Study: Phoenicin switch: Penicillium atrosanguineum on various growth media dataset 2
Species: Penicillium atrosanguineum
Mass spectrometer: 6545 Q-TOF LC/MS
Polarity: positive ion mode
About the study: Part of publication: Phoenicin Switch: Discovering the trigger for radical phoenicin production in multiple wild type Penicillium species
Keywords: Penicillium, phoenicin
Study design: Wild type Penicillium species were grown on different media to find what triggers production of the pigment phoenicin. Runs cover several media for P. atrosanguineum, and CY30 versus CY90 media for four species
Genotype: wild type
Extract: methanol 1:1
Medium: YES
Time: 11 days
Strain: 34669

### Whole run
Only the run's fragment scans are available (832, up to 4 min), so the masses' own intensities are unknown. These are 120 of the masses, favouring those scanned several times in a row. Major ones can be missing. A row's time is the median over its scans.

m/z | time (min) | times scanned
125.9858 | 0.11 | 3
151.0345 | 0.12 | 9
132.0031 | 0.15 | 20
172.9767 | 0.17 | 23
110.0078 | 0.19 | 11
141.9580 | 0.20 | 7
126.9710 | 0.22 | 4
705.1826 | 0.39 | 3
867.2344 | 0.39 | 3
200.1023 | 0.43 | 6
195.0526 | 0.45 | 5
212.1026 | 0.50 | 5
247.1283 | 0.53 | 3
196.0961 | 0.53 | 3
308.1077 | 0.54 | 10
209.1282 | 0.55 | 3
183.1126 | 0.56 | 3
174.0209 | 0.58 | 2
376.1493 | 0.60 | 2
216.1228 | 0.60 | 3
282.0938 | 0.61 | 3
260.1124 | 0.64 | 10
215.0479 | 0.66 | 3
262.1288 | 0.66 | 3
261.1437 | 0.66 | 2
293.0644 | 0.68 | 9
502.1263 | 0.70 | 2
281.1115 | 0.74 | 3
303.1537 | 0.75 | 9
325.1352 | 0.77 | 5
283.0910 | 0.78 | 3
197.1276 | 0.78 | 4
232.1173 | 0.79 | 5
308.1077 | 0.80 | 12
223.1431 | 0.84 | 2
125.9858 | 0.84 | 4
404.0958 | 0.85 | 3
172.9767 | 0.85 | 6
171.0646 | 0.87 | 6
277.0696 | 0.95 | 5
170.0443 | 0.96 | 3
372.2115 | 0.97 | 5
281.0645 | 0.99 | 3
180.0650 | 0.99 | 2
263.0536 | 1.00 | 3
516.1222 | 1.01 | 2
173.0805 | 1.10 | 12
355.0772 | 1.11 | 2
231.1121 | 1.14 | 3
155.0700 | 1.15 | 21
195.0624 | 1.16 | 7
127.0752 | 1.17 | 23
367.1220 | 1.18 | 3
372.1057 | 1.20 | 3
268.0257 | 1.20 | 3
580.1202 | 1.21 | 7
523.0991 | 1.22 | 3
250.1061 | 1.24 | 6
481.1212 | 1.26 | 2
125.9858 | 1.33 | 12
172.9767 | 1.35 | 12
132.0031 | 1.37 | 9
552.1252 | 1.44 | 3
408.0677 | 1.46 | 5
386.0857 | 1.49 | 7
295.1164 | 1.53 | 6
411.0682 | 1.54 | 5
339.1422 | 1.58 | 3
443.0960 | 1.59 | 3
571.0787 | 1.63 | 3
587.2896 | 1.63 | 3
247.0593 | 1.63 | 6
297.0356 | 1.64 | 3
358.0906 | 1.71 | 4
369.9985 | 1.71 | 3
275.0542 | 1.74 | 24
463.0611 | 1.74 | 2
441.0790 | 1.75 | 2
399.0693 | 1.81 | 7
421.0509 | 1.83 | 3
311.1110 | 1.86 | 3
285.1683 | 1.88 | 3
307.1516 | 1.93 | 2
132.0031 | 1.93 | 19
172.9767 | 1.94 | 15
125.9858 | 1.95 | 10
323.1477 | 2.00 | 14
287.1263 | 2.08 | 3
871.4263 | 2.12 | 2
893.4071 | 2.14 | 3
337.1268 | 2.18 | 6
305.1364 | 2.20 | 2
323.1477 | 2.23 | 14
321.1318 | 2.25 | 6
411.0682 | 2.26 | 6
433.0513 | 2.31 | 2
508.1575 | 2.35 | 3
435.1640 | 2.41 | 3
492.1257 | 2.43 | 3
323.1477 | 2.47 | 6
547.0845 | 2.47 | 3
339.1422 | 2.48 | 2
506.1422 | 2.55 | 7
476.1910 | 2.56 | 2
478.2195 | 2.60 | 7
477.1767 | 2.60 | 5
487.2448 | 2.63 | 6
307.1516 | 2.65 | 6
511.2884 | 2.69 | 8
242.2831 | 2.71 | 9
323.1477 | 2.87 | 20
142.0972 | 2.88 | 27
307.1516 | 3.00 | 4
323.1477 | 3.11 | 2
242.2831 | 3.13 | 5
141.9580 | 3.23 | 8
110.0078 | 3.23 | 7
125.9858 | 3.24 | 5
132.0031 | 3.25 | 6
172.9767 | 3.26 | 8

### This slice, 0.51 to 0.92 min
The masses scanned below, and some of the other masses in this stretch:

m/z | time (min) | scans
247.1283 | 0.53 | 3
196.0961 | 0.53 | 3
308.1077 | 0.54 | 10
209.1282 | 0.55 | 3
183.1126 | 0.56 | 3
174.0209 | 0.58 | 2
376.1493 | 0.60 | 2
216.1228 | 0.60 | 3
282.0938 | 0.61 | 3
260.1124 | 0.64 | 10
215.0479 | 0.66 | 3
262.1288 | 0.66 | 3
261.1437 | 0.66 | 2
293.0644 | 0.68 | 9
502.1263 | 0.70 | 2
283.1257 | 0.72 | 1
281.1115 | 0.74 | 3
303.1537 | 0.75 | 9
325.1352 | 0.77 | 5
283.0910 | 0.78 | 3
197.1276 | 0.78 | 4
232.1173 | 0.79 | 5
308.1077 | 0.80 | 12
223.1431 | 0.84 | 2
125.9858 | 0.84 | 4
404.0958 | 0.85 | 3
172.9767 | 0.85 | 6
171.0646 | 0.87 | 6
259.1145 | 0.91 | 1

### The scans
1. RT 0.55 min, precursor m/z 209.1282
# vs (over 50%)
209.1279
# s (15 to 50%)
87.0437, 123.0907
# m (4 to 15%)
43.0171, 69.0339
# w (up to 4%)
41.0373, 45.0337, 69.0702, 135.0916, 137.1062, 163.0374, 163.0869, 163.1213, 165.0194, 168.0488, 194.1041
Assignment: Composition C11H17N2O2+; not identified further.
Fragment ions: 209.1279 = C11H17N2O2+ (precursor); 163.1213 = C10H15N2+ loss of CH2O2; 137.1062 = C8H13N2+ loss of C3H4O2; 135.0916 = C8H11N2+ loss of C3H6O2; 123.0907 = C7H11N2+ loss of C4H6O2; 87.0437 = C4H7O2+; 69.0339 = C4H5O+; 45.0337 = C2H5O+; 43.0171 = C2H3O+; 41.0373 = C3H5+
Possible structures for C11H17N2O2 [M]+ (probability): CC(=O)OCC[n+]1ccc(N(C)C)cc1 (in silico), p=13%; CN(C)c1cc[n+](CCCC(=O)O)cc1 (in silico), p=3%; something else, p=84%

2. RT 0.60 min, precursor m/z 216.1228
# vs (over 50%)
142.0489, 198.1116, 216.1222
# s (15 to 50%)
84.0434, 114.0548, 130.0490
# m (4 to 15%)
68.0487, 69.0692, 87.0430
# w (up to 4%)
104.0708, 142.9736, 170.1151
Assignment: Ion C10H18NO4+, likely [M+H]+ of C10H17NO4; structure open.
Fragment ions: 216.1222 = C10H18NO4+ (precursor); 198.1116 = C10H16NO3+ loss of H2O; 142.0489 = C6H8NO3+ loss of C4H10O; 130.0490 = C5H8NO3+ loss of C5H10O; 114.0548 = C5H8NO2+; 87.0430 = C4H7O2+; 84.0434 = C4H6NO+; 69.0692 = C5H9+; 68.0487 = C4H6N+
Possible structures for C10H17NO4 [M+H]+ (probability): CC(C)(O)CCN1C(=O)CCC1C(=O)O, p=24%; 1-(5-hydroxypentyl)-5-oxopyrrolidine-2-carboxylic acid, O=C(O)C1CCC(=O)N1CCCCCO, p=6%; something else, p=70%

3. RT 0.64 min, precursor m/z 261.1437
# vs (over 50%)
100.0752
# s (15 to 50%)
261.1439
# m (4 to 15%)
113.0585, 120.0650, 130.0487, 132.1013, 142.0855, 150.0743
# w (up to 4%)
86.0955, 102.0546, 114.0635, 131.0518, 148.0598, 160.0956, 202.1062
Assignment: Ion C11H21N2O5+, likely [M+H]+ of C11H20N2O5; structure open.
Fragment ions: 261.1439 = C11H21N2O5+ (precursor); 150.0743 = C5H12NO4+; 142.0855 = C7H12NO2+; 132.1013 = C6H14NO2+; 130.0487 = C5H8NO3+; 120.0650 = C4H10NO3+; 113.0585 = C6H9O2+; 100.0752 = C5H10NO+
Possible structures for C11H20N2O5 [M+H]+ (probability): CC(=O)NCCCCC(=O)NC(C(=O)O)C(C)O (in silico), p=21%; something else, p=79%

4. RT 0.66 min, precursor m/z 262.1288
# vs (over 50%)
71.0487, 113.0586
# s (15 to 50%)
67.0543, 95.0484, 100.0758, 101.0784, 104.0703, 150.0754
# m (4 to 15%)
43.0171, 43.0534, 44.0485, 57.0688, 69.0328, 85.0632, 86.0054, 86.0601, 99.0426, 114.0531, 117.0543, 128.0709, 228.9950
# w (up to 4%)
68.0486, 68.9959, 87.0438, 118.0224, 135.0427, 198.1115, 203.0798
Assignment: Ion C11H20NO6+, likely [M+H]+ of C11H19NO6; structure open.
Fragment ions: 150.0754 = C5H12NO4+; 128.0709 = C6H10NO2+; 117.0543 = C5H9O3+; 114.0531 = C5H8NO2+; 113.0586 = C6H9O2+; 104.0703 = C4H10NO2+; 100.0758 = C5H10NO+; 99.0426 = C5H7O2+; 95.0484 = C6H7O+; 86.0601 = C4H8NO+; 85.0632 = C5H9O+; 71.0487 = C4H7O+; 69.0328 = C4H5O+; 67.0543 = C5H7+; 57.0688 = C4H9+; 44.0485 = C2H6N+; 43.0534 = C3H7+; 43.0171 = C2H3O+
Possible structures for C11H19NO6 [M+H]+ (probability): CC(=CC(=O)N(O)CCCC(O)C(=O)O)CCO (in silico), p=16%; something else, p=84%

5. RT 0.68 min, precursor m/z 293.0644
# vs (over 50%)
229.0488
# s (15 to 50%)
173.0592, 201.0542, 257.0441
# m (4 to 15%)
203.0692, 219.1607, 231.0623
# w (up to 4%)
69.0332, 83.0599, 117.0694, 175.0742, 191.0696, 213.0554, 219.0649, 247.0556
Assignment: Ion C14H13O7+, likely [M+H]+ of C14H12O7; structure open.
Fragment ions: 257.0441 = C14H9O5+ loss of 2 H2O; 231.0623 = C13H11O4+ loss of CH2O3; 229.0488 = C13H9O4+ loss of CH2O2 + H2O; 203.0692 = C12H11O3+ loss of C2H2O4; 201.0542 = C12H9O3+ loss of C2H4O4; 173.0592 = C11H9O2+

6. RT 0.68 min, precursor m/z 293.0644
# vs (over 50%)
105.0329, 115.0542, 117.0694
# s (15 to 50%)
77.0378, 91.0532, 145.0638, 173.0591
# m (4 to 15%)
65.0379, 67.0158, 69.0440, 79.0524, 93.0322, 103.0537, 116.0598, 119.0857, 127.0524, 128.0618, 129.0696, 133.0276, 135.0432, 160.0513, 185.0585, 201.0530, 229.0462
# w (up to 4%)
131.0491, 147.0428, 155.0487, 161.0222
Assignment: Ion C14H13O7+, likely [M+H]+ of C14H12O7; structure open.
Fragment ions: 229.0462 = C13H9O4+ loss of CH2O2 + H2O; 201.0530 = C12H9O3+ loss of C2H4O4; 185.0585 = C12H9O2+; 173.0591 = C11H9O2+; 145.0638 = C10H9O+; 135.0432 = C8H7O2+; 133.0276 = C8H5O2+; 129.0696 = C10H9+; 127.0524 = C10H7+; 117.0694 = C9H9+; 115.0542 = C9H7+; 105.0329 = C7H5O+; 103.0537 = C8H7+; 93.0322 = C6H5O+; 91.0532 = C7H7+; 79.0524 = C6H7+; 77.0378 = C6H5+; 67.0158 = C4H3O+; 65.0379 = C5H5+

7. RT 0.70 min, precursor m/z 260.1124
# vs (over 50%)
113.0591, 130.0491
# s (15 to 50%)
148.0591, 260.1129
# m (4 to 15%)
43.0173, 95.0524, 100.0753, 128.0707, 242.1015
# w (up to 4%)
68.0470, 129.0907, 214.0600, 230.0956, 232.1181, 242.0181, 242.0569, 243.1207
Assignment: Ion C11H18NO6+, likely [M+H]+ of C11H17NO6; structure open.
Fragment ions: 260.1129 = C11H18NO6+ (precursor); 242.1015 = C11H16NO5+ loss of H2O; 148.0591 = C5H10NO4+; 130.0491 = C5H8NO3+; 128.0707 = C6H10NO2+; 113.0591 = C6H9O2+; 100.0753 = C5H10NO+; 43.0173 = C2H3O+

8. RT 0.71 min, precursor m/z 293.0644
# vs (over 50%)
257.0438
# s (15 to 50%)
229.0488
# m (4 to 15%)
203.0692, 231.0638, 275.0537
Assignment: Ion C14H13O7+, likely [M+H]+ of C14H12O7; structure open.
Fragment ions: 275.0537 = C14H11O6+ loss of H2O; 257.0438 = C14H9O5+ loss of 2 H2O; 231.0638 = C13H11O4+ loss of CH2O3; 229.0488 = C13H9O4+ loss of CH2O2 + H2O; 203.0692 = C12H11O3+ loss of C2H2O4

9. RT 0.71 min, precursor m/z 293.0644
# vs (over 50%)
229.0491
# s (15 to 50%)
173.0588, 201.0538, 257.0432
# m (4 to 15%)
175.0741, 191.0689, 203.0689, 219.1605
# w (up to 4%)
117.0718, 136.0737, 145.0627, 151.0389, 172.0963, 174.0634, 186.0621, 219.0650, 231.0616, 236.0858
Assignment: Ion C14H13O7+, likely [M+H]+ of C14H12O7; structure open.
Fragment ions: 257.0432 = C14H9O5+ loss of 2 H2O; 229.0491 = C13H9O4+ loss of CH2O2 + H2O; 203.0689 = C12H11O3+ loss of C2H2O4; 201.0538 = C12H9O3+ loss of C2H4O4; 191.0689 = C11H11O3+; 175.0741 = C11H11O2+; 173.0588 = C11H9O2+

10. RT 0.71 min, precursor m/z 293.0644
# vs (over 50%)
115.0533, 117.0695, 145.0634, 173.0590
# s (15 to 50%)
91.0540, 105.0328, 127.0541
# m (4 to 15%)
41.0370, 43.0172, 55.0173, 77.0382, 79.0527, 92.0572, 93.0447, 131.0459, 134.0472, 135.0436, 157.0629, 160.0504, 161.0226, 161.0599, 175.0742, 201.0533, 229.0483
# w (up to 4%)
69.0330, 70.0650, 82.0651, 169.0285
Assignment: Ion C14H13O7+, likely [M+H]+ of C14H12O7; structure open.
Fragment ions: 229.0483 = C13H9O4+ loss of CH2O2 + H2O; 201.0533 = C12H9O3+ loss of C2H4O4; 175.0742 = C11H11O2+; 173.0590 = C11H9O2+; 161.0599 = C10H9O2+; 161.0226 = C9H5O3+; 157.0629 = C11H9O+; 145.0634 = C10H9O+; 135.0436 = C8H7O2+; 127.0541 = C10H7+; 117.0695 = C9H9+; 115.0533 = C9H7+; 105.0328 = C7H5O+; 91.0540 = C7H7+; 79.0527 = C6H7+; 77.0382 = C6H5+; 55.0173 = C3H3O+; 43.0172 = C2H3O+; 41.0370 = C3H5+

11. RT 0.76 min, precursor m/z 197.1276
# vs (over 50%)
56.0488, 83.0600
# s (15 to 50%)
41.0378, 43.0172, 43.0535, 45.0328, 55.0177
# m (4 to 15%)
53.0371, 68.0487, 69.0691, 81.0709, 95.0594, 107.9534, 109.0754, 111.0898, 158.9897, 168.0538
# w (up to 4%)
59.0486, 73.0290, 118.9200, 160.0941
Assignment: Ion C10H17N2O2+, likely [M+H]+ of C10H16N2O2; structure open.
Fragment ions: 111.0898 = C6H11N2+ loss of C4H6O2; 109.0754 = C6H9N2+ loss of C4H8O2; 95.0594 = C5H7N2+; 83.0600 = C4H7N2+; 81.0709 = C6H9+; 69.0691 = C5H9+; 68.0487 = C4H6N+; 56.0488 = C3H6N+; 55.0177 = C3H3O+; 53.0371 = C4H5+; 45.0328 = C2H5O+; 43.0535 = C3H7+; 43.0172 = C2H3O+; 41.0378 = C3H5+

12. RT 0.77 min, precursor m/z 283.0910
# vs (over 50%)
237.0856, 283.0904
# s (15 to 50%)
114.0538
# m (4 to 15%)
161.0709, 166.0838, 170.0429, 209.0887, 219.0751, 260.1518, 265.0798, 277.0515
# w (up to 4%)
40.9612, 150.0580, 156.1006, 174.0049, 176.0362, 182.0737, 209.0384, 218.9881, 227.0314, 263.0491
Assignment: Best formula C12H14N2O6 as [M+H]+; not identified further.
Fragment ions: 283.0904 = C12H15N2O6+ (precursor); 265.0798 = C12H13N2O5+ loss of H2O; 237.0856 = C11H13N2O4+ loss of CH2O2; 219.0751 = C11H11N2O3+ loss of CH2O2 + H2O; 170.0429 = C7H8NO4+; 161.0709 = C9H9N2O+; 114.0538 = C5H8NO2+

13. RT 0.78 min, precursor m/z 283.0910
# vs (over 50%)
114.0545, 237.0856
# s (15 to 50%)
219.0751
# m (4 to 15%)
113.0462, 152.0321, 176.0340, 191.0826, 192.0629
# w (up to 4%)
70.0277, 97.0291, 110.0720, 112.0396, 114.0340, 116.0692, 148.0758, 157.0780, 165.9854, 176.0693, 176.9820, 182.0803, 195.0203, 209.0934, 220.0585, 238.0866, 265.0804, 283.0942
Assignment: Formula only (level 4): C12H14N2O6, [M+H]+.
Fragment ions: 283.0942 = C12H15N2O6+ (precursor); 237.0856 = C11H13N2O4+ loss of CH2O2; 219.0751 = C11H11N2O3+ loss of CH2O2 + H2O; 191.0826 = C10H11N2O2+ loss of C2H4O4; 176.0340 = C9H6NO3+; 152.0321 = C7H6NO3+; 114.0545 = C5H8NO2+

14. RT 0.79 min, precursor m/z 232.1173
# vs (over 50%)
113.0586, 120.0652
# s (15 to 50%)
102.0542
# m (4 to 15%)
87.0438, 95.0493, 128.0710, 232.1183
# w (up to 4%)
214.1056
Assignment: Ion C10H18NO5+, likely [M+H]+ of C10H17NO5; structure open.
Fragment ions: 232.1183 = C10H18NO5+ (precursor); 128.0710 = C6H10NO2+; 120.0652 = C4H10NO3+; 113.0586 = C6H9O2+; 102.0542 = C4H8NO2+; 95.0493 = C6H7O+; 87.0438 = C4H7O2+
Possible structures for C10H17NO5 [M+H]+ (probability): CC(=CC(=O)N(O)CCCC(=O)O)CCO (in silico), p=21%; something else, p=79%

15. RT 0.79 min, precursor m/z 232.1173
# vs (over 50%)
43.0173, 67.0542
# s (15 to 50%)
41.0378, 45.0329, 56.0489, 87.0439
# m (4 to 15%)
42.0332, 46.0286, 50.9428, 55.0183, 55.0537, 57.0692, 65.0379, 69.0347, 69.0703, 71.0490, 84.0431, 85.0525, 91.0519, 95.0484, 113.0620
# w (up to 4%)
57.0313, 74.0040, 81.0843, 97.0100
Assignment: Ion C10H18NO5+, likely [M+H]+ of C10H17NO5; structure open.
Fragment ions: 95.0484 = C6H7O+; 87.0439 = C4H7O2+; 84.0431 = C4H6NO+; 71.0490 = C4H7O+; 69.0703 = C5H9+; 69.0347 = C4H5O+; 67.0542 = C5H7+; 65.0379 = C5H5+; 57.0692 = C4H9+; 56.0489 = C3H6N+; 55.0537 = C4H7+; 55.0183 = C3H3O+; 46.0286 = CH4NO+; 45.0329 = C2H5O+; 43.0173 = C2H3O+; 42.0332 = C2H4N+; 41.0378 = C3H5+
Possible structures for C10H17NO5 [M+H]+ (probability): CC(=CC(=O)N(O)CCCC(=O)O)CCO (in silico), p=15%; something else, p=85%

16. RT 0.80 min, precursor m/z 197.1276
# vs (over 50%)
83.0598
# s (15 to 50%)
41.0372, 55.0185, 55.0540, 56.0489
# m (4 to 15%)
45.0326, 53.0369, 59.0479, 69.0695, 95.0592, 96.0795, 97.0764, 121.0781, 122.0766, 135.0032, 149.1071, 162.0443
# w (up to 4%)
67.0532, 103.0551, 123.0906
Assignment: Ion C10H17N2O2+, likely [M+H]+ of C10H16N2O2; structure open. Likely class: Carboxylic acids and derivatives.
Fragment ions: 149.1071 = C9H13N2+ loss of CH4O2; 97.0764 = C5H9N2+; 96.0795 = C6H10N+; 95.0592 = C5H7N2+; 83.0598 = C4H7N2+; 69.0695 = C5H9+; 59.0479 = C3H7O+; 56.0489 = C3H6N+; 55.0540 = C4H7+; 55.0185 = C3H3O+; 53.0369 = C4H5+; 45.0326 = C2H5O+; 41.0372 = C3H5+

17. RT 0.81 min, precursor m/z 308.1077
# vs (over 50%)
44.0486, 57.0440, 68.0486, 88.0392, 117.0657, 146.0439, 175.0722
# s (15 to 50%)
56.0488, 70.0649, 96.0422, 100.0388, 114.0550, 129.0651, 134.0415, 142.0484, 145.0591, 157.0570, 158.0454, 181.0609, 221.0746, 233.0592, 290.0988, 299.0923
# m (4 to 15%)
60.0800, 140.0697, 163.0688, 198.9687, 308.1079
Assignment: Composition C10H18N3O8+; not identified further. Likely class: Carboxylic acids and derivatives.
Fragment ions: 308.1079 = C10H18N3O8+ (precursor); 290.0988 = C10H16N3O7+ loss of H2O; 221.0746 = C7H13N2O6+ loss of C3H5NO2; 181.0609 = C8H9N2O3+; 175.0722 = C6H11N2O4+; 158.0454 = C6H8NO4+; 146.0439 = C5H8NO4+; 145.0591 = C5H9N2O3+; 142.0484 = C6H8NO3+; 140.0697 = C7H10NO2+; 129.0651 = C5H9N2O2+; 117.0657 = C4H9N2O2+; 114.0550 = C5H8NO2+; 100.0388 = C4H6NO2+; 96.0422 = C5H6NO+; 88.0392 = C3H6NO2+; 70.0649 = C4H8N+; 68.0486 = C4H6N+; 60.0800 = C3H10N+; 57.0440 = C2H5N2+; 56.0488 = C3H6N+; 44.0486 = C2H6N+

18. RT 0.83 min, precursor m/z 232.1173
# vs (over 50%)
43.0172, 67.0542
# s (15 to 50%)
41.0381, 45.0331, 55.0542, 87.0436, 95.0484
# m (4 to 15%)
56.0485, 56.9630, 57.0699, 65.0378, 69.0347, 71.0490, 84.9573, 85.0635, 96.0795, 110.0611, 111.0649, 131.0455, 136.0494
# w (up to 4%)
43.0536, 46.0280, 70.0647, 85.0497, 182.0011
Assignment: Ion C10H18NO5+, likely [M+H]+ of C10H17NO5; structure open.
Fragment ions: 110.0611 = C6H8NO+; 96.0795 = C6H10N+; 95.0484 = C6H7O+; 87.0436 = C4H7O2+; 85.0635 = C5H9O+; 71.0490 = C4H7O+; 69.0347 = C4H5O+; 67.0542 = C5H7+; 65.0378 = C5H5+; 57.0699 = C4H9+; 56.0485 = C3H6N+; 55.0542 = C4H7+; 45.0331 = C2H5O+; 43.0172 = C2H3O+; 41.0381 = C3H5+
Possible structures for C10H17NO5 [M+H]+ (probability): CC(=CC(=O)N(O)CCCC(=O)O)CCO (in silico), p=15%; something else, p=85%

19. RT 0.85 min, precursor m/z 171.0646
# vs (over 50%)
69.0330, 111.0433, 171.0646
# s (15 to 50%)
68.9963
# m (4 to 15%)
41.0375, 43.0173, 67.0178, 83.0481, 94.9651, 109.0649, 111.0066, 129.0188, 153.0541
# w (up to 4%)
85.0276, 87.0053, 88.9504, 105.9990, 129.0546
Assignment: Ion C8H11O4+, likely [M+H]+ of C8H10O4; structure open.
Fragment ions: 171.0646 = C8H11O4+ (precursor); 153.0541 = C8H9O3+ loss of H2O; 129.0188 = C5H5O4+ loss of C3H6; 111.0433 = C6H7O2+ loss of C2H4O2; 111.0066 = C5H3O3+ loss of C3H8O; 109.0649 = C7H9O+ loss of CH2O3; 83.0481 = C5H7O+ loss of C3H4O3; 69.0330 = C4H5O+; 68.9963 = C3HO2+; 67.0178 = C4H3O+; 43.0173 = C2H3O+; 41.0375 = C3H5+
Possible structures for C8H10O4 [M+H]+ (probability): [(1E,3E)-4-acetyloxybuta-1,3-dienyl] acetate, CC(=O)OC=CC=COC(C)=O, p=6%; 4-acetyloxybut-2-ynyl acetate, CC(=O)OCC#CCOC(C)=O, p=5%; (5-methyl-2-methylidene-1,3-dioxol-4-yl)methyl acetate, C=C1OC(C)=C(COC(C)=O)O1, p=4%; (5-methylidene-2-oxooxan-4-yl) acetate, C=C1COC(=O)CC1OC(C)=O, p=4%; something else, p=81%

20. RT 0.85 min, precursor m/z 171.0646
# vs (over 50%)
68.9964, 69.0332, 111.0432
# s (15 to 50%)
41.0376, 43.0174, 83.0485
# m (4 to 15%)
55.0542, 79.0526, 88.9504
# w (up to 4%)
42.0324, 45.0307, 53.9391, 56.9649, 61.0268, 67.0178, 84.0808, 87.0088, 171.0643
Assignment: Ion C8H11O4+, likely [M+H]+ of C8H10O4; structure open.
Fragment ions: 171.0643 = C8H11O4+ (precursor); 111.0432 = C6H7O2+ loss of C2H4O2; 83.0485 = C5H7O+ loss of C3H4O3; 79.0526 = C6H7+ loss of C2H4O4; 69.0332 = C4H5O+; 68.9964 = C3HO2+; 55.0542 = C4H7+; 43.0174 = C2H3O+; 41.0376 = C3H5+
Possible structures for C8H10O4 [M+H]+ (probability): [(1E,3E)-4-acetyloxybuta-1,3-dienyl] acetate, CC(=O)OC=CC=COC(C)=O, p=6%; 4-acetyloxybut-2-ynyl acetate, CC(=O)OCC#CCOC(C)=O, p=5%; (5-methyl-2-methylidene-1,3-dioxol-4-yl)methyl acetate, C=C1OC(C)=C(COC(C)=O)O1, p=4%; (5-methylidene-2-oxooxan-4-yl) acetate, C=C1COC(=O)CC1OC(C)=O, p=4%; something else, p=81%

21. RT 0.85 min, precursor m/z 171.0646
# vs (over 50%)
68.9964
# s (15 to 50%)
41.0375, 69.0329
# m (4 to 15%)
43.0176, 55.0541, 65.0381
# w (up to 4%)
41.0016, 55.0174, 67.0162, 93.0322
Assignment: Ion C8H11O4+, likely [M+H]+ of C8H10O4; structure open.
Fragment ions: 69.0329 = C4H5O+; 68.9964 = C3HO2+; 65.0381 = C5H5+; 55.0541 = C4H7+; 43.0176 = C2H3O+; 41.0375 = C3H5+
Possible structures for C8H10O4 [M+H]+ (probability): methyl 4-cyclopropyl-2,4-dioxobutanoate, COC(=O)C(=O)CC(=O)C1CC1, p=7%; methyl 2-hydroxy-4-oxocyclohex-2-ene-1-carboxylate, COC(=O)C1CCC(=O)C=C1O, p=5%; methyl 2,6-dioxocyclohexane-1-carboxylate, COC(=O)C1C(=O)CCCC1=O, p=3%; something else, p=85%

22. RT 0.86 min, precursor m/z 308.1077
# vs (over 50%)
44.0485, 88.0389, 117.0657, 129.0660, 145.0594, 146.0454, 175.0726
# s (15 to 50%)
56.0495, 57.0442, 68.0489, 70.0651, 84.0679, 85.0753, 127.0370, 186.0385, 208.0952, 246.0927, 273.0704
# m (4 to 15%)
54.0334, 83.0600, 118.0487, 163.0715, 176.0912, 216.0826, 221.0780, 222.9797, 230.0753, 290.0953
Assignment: Composition C10H18N3O8+; not identified further. Likely class: Carboxylic acids and derivatives.
Fragment ions: 290.0953 = C10H16N3O7+ loss of H2O; 273.0704 = C10H13N2O7+ loss of H2O + NH3; 230.0753 = C8H12N3O5+ loss of C2H6O3; 221.0780 = C7H13N2O6+ loss of C3H5NO2; 216.0826 = C4H14N3O7+ loss of C6H4O; 186.0385 = C7H8NO5+; 176.0912 = C7H14NO4+; 175.0726 = C6H11N2O4+; 163.0715 = C5H11N2O4+; 146.0454 = C5H8NO4+; 145.0594 = C5H9N2O3+; 129.0660 = C5H9N2O2+; 118.0487 = C4H8NO3+; 117.0657 = C4H9N2O2+; 88.0389 = C3H6NO2+; 85.0753 = C4H9N2+; 83.0600 = C4H7N2+; 70.0651 = C4H8N+; 68.0489 = C4H6N+; 57.0442 = C2H5N2+; 56.0495 = C3H6N+; 54.0334 = C3H4N+; 44.0485 = C2H6N+

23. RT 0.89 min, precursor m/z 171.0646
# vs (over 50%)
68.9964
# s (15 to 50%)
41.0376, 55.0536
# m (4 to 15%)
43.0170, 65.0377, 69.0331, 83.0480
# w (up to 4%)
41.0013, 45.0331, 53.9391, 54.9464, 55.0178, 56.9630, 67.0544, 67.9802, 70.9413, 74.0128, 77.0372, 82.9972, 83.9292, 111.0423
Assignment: Ion C8H11O4+, likely [M+H]+ of C8H10O4; structure open.
Fragment ions: 83.0480 = C5H7O+ loss of C3H4O3; 69.0331 = C4H5O+; 68.9964 = C3HO2+; 65.0377 = C5H5+; 55.0536 = C4H7+; 43.0170 = C2H3O+; 41.0376 = C3H5+
Possible structures for C8H10O4 [M+H]+ (probability): methyl 4-cyclopropyl-2,4-dioxobutanoate, COC(=O)C(=O)CC(=O)C1CC1, p=7%; methyl 2-hydroxy-4-oxocyclohex-2-ene-1-carboxylate, COC(=O)C1CCC(=O)C=C1O, p=5%; methyl 2,6-dioxocyclohexane-1-carboxylate, COC(=O)C1C(=O)CCCC1=O, p=3%; something else, p=85%

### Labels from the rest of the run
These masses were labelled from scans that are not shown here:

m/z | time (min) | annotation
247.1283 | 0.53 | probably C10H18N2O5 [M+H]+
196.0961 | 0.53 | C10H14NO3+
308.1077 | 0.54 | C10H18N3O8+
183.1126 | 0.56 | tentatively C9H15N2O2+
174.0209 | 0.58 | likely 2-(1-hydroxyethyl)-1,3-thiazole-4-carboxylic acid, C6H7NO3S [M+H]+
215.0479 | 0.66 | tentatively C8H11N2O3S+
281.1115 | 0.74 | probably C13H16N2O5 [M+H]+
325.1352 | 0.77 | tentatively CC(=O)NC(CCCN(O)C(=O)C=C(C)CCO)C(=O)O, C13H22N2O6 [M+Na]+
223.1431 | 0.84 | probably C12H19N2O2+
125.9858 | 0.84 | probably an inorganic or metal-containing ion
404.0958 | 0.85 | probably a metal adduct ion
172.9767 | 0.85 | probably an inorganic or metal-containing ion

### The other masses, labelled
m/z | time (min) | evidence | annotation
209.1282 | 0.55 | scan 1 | C11H17N2O2+
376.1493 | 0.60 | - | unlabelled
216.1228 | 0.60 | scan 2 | probably C10H17NO4 [M+H]+
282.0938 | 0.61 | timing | probably [M+Na]+ of the molecule that gives 260.1124 (C11H17NO6)
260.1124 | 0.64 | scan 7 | probably C11H17NO6 [M+H]+
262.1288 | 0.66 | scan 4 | probably C11H19NO6 [M+H]+
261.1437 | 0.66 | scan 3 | probably C11H20N2O5 [M+H]+
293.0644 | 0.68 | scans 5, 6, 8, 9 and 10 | probably C14H12O7 [M+H]+
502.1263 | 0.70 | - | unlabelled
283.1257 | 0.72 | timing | probably [M+Na]+ of the molecule that gives 261.1437 (C11H20N2O5)
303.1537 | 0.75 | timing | probably [M+H]+ of the molecule that gives 325.1352 (tentatively CC(=O)NC(CCCN(O)C(=O)C=C(C)CCO)C(=O)O)
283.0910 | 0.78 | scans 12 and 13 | probably C12H14N2O6 [M+H]+
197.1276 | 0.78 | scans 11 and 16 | probably C10H16N2O2 [M+H]+
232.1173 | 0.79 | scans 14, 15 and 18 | probably C10H17NO5 [M+H]+
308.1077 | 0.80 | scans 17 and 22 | C10H18N3O8+
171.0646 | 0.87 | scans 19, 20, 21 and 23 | probably C8H10O4 [M+H]+
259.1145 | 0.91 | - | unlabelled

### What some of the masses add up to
- At 0.64 min, 2 masses probably come from one molecule, C11H17NO6: 260.1124 [M+H]+ and 282.0938 [M+Na]+.
- At 0.66 min, 2 masses probably come from one molecule, C11H20N2O5: 261.1437 [M+H]+ and 283.1257 [M+Na]+.
- At 0.77 min, 2 masses probably come from one molecule, tentatively CC(=O)NC(CCCN(O)C(=O)C=C(C)CCO)C(=O)O (C13H22N2O6): 325.1352 [M+Na]+ and 303.1537 [M+H]+.